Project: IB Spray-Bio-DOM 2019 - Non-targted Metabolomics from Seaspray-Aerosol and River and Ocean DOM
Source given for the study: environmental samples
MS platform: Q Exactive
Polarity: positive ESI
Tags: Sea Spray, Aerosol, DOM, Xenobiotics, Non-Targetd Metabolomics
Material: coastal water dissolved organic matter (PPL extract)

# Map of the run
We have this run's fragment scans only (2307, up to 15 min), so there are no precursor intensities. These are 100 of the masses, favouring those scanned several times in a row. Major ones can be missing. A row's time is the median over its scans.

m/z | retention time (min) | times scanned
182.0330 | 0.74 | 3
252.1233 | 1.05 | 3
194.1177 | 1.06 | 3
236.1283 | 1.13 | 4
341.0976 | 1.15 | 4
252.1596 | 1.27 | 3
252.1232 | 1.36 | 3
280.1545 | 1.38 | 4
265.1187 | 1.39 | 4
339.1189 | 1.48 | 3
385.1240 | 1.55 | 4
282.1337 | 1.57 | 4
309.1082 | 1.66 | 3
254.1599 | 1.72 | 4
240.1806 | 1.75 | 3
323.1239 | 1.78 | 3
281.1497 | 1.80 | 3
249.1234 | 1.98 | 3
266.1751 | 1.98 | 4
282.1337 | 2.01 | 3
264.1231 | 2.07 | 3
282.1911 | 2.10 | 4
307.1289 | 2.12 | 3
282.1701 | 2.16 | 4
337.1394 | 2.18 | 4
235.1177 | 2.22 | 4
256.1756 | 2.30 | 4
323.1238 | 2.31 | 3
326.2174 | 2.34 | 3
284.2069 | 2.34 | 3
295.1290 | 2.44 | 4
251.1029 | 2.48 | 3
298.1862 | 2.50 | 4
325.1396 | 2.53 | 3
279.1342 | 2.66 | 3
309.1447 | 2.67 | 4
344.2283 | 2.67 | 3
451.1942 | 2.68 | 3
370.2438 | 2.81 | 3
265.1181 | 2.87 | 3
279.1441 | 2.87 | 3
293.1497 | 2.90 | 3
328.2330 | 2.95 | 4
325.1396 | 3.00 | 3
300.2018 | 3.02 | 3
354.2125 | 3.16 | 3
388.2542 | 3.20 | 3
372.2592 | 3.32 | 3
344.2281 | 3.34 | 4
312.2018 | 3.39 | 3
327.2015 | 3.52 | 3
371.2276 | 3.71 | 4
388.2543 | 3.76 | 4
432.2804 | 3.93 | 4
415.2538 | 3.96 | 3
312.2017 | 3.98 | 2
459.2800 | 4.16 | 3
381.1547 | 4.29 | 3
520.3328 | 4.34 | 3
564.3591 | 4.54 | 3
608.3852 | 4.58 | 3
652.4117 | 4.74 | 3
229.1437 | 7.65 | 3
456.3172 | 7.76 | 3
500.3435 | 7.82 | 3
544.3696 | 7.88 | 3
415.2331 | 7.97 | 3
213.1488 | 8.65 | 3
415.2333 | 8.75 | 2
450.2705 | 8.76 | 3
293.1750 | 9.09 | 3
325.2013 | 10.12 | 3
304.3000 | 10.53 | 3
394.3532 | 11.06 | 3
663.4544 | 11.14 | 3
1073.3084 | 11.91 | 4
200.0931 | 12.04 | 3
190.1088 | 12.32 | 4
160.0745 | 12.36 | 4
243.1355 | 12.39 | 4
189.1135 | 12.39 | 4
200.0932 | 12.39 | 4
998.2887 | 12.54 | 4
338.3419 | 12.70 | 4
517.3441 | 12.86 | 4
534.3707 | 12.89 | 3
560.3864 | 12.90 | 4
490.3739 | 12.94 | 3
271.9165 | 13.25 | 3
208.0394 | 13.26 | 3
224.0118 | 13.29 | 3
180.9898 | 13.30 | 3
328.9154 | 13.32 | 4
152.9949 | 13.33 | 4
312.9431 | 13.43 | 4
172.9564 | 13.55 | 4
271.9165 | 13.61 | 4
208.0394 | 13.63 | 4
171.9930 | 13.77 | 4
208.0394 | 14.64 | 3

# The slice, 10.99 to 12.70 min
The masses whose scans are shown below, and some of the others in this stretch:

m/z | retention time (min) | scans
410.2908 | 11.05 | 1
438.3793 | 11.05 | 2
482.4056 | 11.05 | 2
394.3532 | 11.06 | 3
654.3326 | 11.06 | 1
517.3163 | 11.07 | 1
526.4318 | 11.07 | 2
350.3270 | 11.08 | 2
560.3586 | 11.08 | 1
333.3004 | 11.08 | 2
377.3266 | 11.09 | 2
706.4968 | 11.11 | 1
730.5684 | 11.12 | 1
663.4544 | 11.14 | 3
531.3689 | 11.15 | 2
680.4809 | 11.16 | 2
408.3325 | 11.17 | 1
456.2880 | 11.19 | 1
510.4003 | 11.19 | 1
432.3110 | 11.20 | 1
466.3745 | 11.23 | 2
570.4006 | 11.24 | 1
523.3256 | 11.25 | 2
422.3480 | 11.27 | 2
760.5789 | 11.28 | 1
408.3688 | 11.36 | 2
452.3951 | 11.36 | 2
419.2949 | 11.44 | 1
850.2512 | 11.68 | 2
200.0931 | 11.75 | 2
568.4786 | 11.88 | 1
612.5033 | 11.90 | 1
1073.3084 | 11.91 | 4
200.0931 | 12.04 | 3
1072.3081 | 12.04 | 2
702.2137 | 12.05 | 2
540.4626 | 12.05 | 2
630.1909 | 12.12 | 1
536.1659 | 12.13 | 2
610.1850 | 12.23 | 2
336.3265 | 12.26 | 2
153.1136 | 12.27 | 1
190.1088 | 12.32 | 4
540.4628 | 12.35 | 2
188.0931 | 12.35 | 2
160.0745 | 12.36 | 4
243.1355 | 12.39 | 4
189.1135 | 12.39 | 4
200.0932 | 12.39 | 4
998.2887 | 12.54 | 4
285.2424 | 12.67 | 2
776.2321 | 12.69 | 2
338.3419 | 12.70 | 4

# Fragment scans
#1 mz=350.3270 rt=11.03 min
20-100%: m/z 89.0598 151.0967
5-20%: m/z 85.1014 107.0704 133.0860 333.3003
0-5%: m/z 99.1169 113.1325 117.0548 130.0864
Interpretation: Fragment formulas: 151.0967 C6H15O4+, 85.1014 C6H13+. Tentatively 2-[2-(2-tridecoxyethoxy)ethoxy]ethanol, CCCCCCCCCCCCCOCCOCCOCCO or a related isomer (C19H40O4, [M+NH4]+). Class: Organooxygen compounds.

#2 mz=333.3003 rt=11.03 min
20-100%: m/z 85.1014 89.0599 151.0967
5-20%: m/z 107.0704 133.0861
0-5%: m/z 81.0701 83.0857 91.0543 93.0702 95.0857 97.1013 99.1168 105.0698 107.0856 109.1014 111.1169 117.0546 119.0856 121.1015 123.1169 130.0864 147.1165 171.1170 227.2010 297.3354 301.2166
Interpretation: Elutes with scan 1, and the two masses fit one molecule, C19H40O4, as [M+NH4]+ there and [M+H]+ here. Assigned ions: 151.0967 C6H15O4+, 107.0704 C4H11O3+, 85.1014 C6H13+. Tentatively 2-[2-(2-tridecoxyethoxy)ethoxy]ethanol, CCCCCCCCCCCCCOCCOCCOCCO or a related isomer (C19H40O4, [M+H]+). Class: Organooxygen compounds.

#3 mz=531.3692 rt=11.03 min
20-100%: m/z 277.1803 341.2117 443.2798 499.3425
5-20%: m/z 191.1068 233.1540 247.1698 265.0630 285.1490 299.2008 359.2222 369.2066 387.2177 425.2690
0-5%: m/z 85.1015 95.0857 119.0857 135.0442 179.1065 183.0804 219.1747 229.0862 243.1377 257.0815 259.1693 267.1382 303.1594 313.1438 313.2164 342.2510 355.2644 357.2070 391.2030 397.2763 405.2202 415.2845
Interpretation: Assigned ions: 499.3425 C31H47O5+, 443.2798 C27H39O5+. Ion C32H51O6+, likely [M+H]+ of C32H50O6; structure open.

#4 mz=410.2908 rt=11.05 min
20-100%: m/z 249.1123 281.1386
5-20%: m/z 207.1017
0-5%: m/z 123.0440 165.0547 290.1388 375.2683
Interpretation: Best ion formula, uncertain: C23H40NO5+. This scan alone may not settle the call. Much of the strong signal is not assigned to this ion.

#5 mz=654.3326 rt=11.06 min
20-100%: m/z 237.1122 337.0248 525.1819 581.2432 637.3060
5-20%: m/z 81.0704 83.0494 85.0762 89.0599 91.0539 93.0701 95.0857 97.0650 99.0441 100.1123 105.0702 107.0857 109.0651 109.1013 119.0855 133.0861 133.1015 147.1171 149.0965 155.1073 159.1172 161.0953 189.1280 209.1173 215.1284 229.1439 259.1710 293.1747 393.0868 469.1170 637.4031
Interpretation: Fragments: 637.3060 C33H51O8P2+, 581.2432 C29H43O8P2+, 525.1819 C25H35O8P2+, 337.0248 C11H15O8P2+. Tentatively CC(C)(C)c1ccc(OP2(=O)OCC3(CO2)COP(=O)(Oc2ccc(C(C)(C)C)cc2C(C)(C)C)OC3)c(C(C)(C)C)c1 (C33H50O8P2, [M+NH4]+).
Candidates for C33H50O8P2 [M+NH4]+, with the chance of each: 0.58 CC(C)(C)c1ccc(OP2(=O)OCC3(CO2)COP(=O)(Oc2ccc(C(C)(C)C)cc2C(C)(C)C)OC3)c(C(C)(C)C)c1; 0.42 not listed

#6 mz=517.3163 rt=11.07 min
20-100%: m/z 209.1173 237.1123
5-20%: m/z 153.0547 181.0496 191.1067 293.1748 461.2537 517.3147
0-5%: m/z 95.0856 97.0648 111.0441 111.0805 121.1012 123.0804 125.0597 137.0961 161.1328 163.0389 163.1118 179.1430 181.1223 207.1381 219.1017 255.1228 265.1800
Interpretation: Assigned ions: 237.1123 C13H17O4+, 209.1173 C12H17O3+. The ion is C30H45O7+.

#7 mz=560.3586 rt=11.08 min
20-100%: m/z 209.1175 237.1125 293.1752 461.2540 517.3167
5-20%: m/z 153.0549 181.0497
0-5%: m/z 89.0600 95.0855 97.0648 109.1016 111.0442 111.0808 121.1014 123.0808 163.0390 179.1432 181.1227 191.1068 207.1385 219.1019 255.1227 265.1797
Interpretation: Assigned ions: 237.1125 C13H17O4+, 209.1175 C12H17O3+. Best ion formula, uncertain: C32H50NO7+.

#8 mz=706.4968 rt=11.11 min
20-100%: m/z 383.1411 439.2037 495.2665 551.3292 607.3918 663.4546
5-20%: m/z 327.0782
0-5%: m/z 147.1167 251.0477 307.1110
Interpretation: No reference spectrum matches. Ranked ion formulas (unconfirmed): C44H69NO4P+ 0.11.

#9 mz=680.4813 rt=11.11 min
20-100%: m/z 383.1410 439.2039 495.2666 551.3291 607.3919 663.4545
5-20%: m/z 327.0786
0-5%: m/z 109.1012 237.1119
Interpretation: Fragments: 551.3291 C34H48O4P+, 495.2666 C30H40O4P+, 439.2039 C26H32O4P+. [M+NH4]+ of C42H63O4P, probably Tris(2,4-di-tert-butylphenyl)phosphate, CC(C)(C)c1ccc(OP(=O)(Oc2ccc(C(C)(C)C)cc2C(C)(C)C)Oc2ccc(C(C)(C)C)cc2C(C)(C)C)c(C(C)(C)C)c1. Class: Organic phosphoric acids and derivatives.
Candidates for C42H63O4P [M+NH4]+, with the chance of each: 0.84 Tris(2,4-di-tert-butylphenyl)phosphate, CC(C)(C)c1ccc(OP(=O)(Oc2ccc(C(C)(C)C)cc2C(C)(C)C)Oc2ccc(C(C)(C)C)cc2C(C)(C)C)c(C(C)(C)C)c1; 0.16 not listed

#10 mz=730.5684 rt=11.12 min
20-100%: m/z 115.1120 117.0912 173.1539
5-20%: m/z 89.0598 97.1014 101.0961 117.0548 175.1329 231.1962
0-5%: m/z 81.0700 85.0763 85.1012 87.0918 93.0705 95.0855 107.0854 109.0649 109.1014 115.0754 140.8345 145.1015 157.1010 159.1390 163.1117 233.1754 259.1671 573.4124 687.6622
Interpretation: Fragment formulas: 173.1539 C10H21O2+, 117.0912 C6H13O2+, 117.0548 C5H9O3+, 115.1120 C7H15O+. Ion C37H80NO12+, likely [M+NH4]+ of C37H76O12; structure open. Class: Organooxygen compounds.
Candidates for C37H76O12 [M+NH4]+, with the chance of each: 0.38 CCCCOCC(C)OCC(C)OCC(C)OCC(C)OCC(C)OCC(C)OCC(C)OCC(C)OCC(C)OCC(C)OCC(C)O; 0.13 CCCCOC(C)COC(C)COC(C)COC(C)COC(C)COC(C)COC(C)COC(C)COC(C)COC(C)COC(C)CO; 0.03 CCCCOCCCOCCCOCCCOCCCOCCCOCCCOCCCOCCCOCCCOCCCOCCCO; 0.46 not listed

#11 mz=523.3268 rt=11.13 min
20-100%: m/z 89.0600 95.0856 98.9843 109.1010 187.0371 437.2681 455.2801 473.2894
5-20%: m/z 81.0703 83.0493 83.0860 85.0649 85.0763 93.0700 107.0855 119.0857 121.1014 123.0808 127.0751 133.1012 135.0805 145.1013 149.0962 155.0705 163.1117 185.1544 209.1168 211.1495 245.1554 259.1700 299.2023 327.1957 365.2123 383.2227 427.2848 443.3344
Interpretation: The ion is C29H47O8+. This scan alone may not settle the call.
Candidates for C29H46O8 [M+H]+, with the chance of each: 0.31 CCC(OC)C(C)C1OC1C(O)C(C)C=CC=C(C)C1OC(=O)CC(O)CCC(C)(O)C(=O)C=CC1C; 0.69 not listed

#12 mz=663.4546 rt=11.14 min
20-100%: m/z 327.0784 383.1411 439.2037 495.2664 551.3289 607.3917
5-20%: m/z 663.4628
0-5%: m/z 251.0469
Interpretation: Comes out with scan 9, and the two masses fit one molecule, C42H63O4P, as [M+NH4]+ there and [M+H]+ here. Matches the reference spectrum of Tris(2,4-di-tert-butylphenyl)phosphate. Formula C42H63O4P, ion [M+H]+, structure CC(C)(C)c1ccc(OP(=O)(Oc2ccc(C(C)(C)C)cc2C(C)(C)C)Oc2ccc(C(C)(C)C)cc2C(C)(C)C)c(C(C)(C)C)c1. Isomers are not excluded. (Organic acids and derivatives / Organic phosphoric acids and derivatives)

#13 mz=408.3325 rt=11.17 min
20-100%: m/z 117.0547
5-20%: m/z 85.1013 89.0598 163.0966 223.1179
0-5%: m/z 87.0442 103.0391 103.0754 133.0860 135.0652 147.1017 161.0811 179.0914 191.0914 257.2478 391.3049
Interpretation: Peaks explained: 223.1179 C9H19O6+, 117.0547 C5H9O3+, 85.1013 C6H13+. Likely methyl 2-[2-[2-(2-dodecoxyethoxy)ethoxy]ethoxy]acetate, CCCCCCCCCCCCOCCOCCOCCOCC(=O)OC or a close isomer (C21H42O6, [M+NH4]+). Class: Carboxylic acids and derivatives.

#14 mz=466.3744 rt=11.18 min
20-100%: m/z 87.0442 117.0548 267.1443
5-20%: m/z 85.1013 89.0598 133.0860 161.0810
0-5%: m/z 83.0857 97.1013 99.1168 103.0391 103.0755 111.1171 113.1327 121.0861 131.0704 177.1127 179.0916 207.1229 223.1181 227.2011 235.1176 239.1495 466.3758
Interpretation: Peaks explained: 267.1443 C11H23O7+, 161.0810 C7H13O4+, 117.0548 C5H9O3+, 103.0391 C4H7O3+, 87.0442 C4H7O2+, 85.1013 C6H13+. Tentatively CCCCCCCCCCCCCOCCOCCOCCOCCOCC(=O)OC or a related isomer (C24H48O7, [M+NH4]+). Class: Carboxylic acids and derivatives.

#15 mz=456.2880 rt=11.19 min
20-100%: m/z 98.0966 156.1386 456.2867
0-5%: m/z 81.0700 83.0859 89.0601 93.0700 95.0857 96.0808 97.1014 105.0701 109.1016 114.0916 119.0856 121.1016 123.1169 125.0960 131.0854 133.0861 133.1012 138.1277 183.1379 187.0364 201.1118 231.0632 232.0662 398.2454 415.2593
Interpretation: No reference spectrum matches. Ranked ion formulas (unconfirmed): C24H43NO5P+ 0.56. Assuming C24H43NO5P+: fragments: 156.1386 C9H18NO+, 98.0966 C6H12N+.

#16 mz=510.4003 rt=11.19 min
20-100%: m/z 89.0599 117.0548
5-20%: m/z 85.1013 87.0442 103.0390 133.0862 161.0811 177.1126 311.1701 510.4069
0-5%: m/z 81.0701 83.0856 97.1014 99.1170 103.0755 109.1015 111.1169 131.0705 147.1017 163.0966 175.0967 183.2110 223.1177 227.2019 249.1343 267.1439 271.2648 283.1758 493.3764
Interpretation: Peaks explained: 117.0548 C5H9O3+, 89.0599 C4H9O2+. Tentatively CCCCCCCCCCCCCOCCOCCOCCOCCOCCOCC(=O)OC or a related isomer (C26H52O8, [M+NH4]+). Class: Carboxylic acids and derivatives.

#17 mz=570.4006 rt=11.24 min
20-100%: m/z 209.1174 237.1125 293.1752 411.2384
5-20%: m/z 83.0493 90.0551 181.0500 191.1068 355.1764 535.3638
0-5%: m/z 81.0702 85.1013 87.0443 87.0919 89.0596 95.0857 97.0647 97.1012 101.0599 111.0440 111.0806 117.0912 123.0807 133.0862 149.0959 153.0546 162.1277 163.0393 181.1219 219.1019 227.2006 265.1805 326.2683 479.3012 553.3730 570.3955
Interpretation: Assigned ions: 411.2384 C22H35O7+, 293.1752 C17H25O4+, 237.1125 C13H17O4+, 209.1174 C12H17O3+. Best ion formula, uncertain: C31H56NO8+.

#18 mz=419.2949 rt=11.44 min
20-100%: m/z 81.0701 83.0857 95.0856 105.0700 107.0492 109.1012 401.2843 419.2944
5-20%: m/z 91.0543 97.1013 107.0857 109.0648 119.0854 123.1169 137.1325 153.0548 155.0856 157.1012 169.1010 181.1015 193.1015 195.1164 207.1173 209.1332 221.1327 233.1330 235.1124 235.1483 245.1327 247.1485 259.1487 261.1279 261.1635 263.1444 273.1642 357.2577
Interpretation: The ion is C29H39O2+.

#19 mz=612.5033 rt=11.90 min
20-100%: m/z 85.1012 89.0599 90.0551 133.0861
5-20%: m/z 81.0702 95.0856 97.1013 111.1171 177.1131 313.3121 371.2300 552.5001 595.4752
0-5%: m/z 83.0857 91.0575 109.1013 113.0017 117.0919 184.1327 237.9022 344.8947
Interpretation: The ion is C32H70NO9+. Class: Organooxygen compounds.

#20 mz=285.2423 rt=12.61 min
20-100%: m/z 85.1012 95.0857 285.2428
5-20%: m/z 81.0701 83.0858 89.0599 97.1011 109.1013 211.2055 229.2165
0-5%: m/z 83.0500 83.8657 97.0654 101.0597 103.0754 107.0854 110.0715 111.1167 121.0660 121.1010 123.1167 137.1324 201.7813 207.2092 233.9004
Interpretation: Assigned product ions: 109.1013 C8H13+, 95.0857 C7H11+, 85.1012 C6H13+, 81.0701 C6H9+. Tentatively the lipid MG 14:0 (C17H34O4, [M+H-H2O]+).

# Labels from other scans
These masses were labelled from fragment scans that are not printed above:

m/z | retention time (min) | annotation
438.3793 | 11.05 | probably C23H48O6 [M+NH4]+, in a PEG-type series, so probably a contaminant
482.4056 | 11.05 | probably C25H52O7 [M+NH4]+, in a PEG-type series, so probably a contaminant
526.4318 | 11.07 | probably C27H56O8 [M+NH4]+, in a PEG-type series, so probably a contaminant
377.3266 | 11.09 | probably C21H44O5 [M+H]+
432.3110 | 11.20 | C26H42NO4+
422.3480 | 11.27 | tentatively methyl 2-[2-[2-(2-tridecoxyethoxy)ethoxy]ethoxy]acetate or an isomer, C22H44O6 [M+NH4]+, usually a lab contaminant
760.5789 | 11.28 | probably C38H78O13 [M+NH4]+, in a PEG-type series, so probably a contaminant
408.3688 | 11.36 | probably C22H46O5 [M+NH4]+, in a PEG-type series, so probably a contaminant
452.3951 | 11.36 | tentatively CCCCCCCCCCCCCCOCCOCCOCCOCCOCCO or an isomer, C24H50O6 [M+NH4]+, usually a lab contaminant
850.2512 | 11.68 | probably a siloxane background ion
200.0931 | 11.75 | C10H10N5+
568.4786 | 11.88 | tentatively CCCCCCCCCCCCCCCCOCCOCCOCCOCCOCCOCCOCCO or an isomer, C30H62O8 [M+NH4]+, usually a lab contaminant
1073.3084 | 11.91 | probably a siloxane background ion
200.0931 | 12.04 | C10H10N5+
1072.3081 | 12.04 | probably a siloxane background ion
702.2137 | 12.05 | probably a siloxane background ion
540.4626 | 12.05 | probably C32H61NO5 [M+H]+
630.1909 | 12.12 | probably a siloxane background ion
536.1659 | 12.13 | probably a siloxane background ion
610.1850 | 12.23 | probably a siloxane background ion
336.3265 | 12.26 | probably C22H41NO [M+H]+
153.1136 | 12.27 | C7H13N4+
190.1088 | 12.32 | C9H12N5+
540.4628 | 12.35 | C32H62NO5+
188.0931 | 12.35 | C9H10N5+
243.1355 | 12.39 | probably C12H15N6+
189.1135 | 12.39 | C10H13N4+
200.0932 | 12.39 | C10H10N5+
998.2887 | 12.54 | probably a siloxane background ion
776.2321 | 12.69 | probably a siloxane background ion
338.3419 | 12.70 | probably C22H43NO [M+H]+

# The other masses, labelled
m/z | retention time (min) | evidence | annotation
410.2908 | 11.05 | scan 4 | tentatively C23H40NO5+ (the spectrum may be mixed)
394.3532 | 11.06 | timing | probably [M+NH4]+ of the molecule that gives 377.3266 (C21H44O5)
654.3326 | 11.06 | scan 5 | tentatively CC(C)(C)c1ccc(OP2(=O)OCC3(CO2)COP(=O)(Oc2ccc(C(C)(C)C)cc2C(C)(C)C)OC3)c(C(C)(C)C)c1, C33H50O8P2 [M+NH4]+, usually a lab contaminant
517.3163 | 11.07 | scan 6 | C30H45O7+
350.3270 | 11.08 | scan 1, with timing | probably [M+NH4]+ of the molecule that gives 333.3004 (tentatively 2-[2-(2-tridecoxyethoxy)ethoxy]ethanol or an isomer), usually a lab contaminant
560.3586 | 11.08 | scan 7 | tentatively C32H50NO7+
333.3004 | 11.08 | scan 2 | tentatively 2-[2-(2-tridecoxyethoxy)ethoxy]ethanol or an isomer, C19H40O4 [M+H]+, usually a lab contaminant
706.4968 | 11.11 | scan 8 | unknown
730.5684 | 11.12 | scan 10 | probably C37H76O12 [M+NH4]+
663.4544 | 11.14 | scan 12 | putatively Tris(2,4-di-tert-butylphenyl)phosphate, C42H63O4P [M+H]+, usually a lab contaminant
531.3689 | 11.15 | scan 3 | probably C32H50O6 [M+H]+
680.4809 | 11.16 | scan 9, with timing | probably [M+NH4]+ of the molecule that gives 663.4544 (putatively Tris(2,4-di-tert-butylphenyl)phosphate), usually a lab contaminant
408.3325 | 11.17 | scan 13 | likely methyl 2-[2-[2-(2-dodecoxyethoxy)ethoxy]ethoxy]acetate or an isomer, C21H42O6 [M+NH4]+, usually a lab contaminant
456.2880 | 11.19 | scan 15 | unknown
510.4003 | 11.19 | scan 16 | tentatively CCCCCCCCCCCCCOCCOCCOCCOCCOCCOCC(=O)OC or an isomer, C26H52O8 [M+NH4]+, usually a lab contaminant
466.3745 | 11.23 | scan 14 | tentatively CCCCCCCCCCCCCOCCOCCOCCOCCOCC(=O)OC or an isomer, C24H48O7 [M+NH4]+, usually a lab contaminant
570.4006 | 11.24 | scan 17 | tentatively C31H56NO8+
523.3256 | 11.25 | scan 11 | probably C29H47O8+
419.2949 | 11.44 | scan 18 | C29H39O2+
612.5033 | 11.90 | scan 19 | C32H70NO9+, in a PEG-type series, so probably a contaminant
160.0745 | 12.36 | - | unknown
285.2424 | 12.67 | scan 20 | tentatively MG 14:0, C17H34O4 [M+H-H2O]+

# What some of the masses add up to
- At 11.08 min, 2 masses probably come from one molecule, tentatively 2-[2-(2-tridecoxyethoxy)ethoxy]ethanol or an isomer (C19H40O4), usually a lab contaminant: 333.3004 [M+H]+ and 350.3270 [M+NH4]+.
- At 11.09 min, 2 masses probably come from one molecule, C21H44O5: 377.3266 [M+H]+ and 394.3532 [M+NH4]+.
- At 11.14 min, 2 masses probably come from one molecule, putatively Tris(2,4-di-tert-butylphenyl)phosphate (C42H63O4P), usually a lab contaminant: 663.4544 [M+H]+ and 680.4809 [M+NH4]+.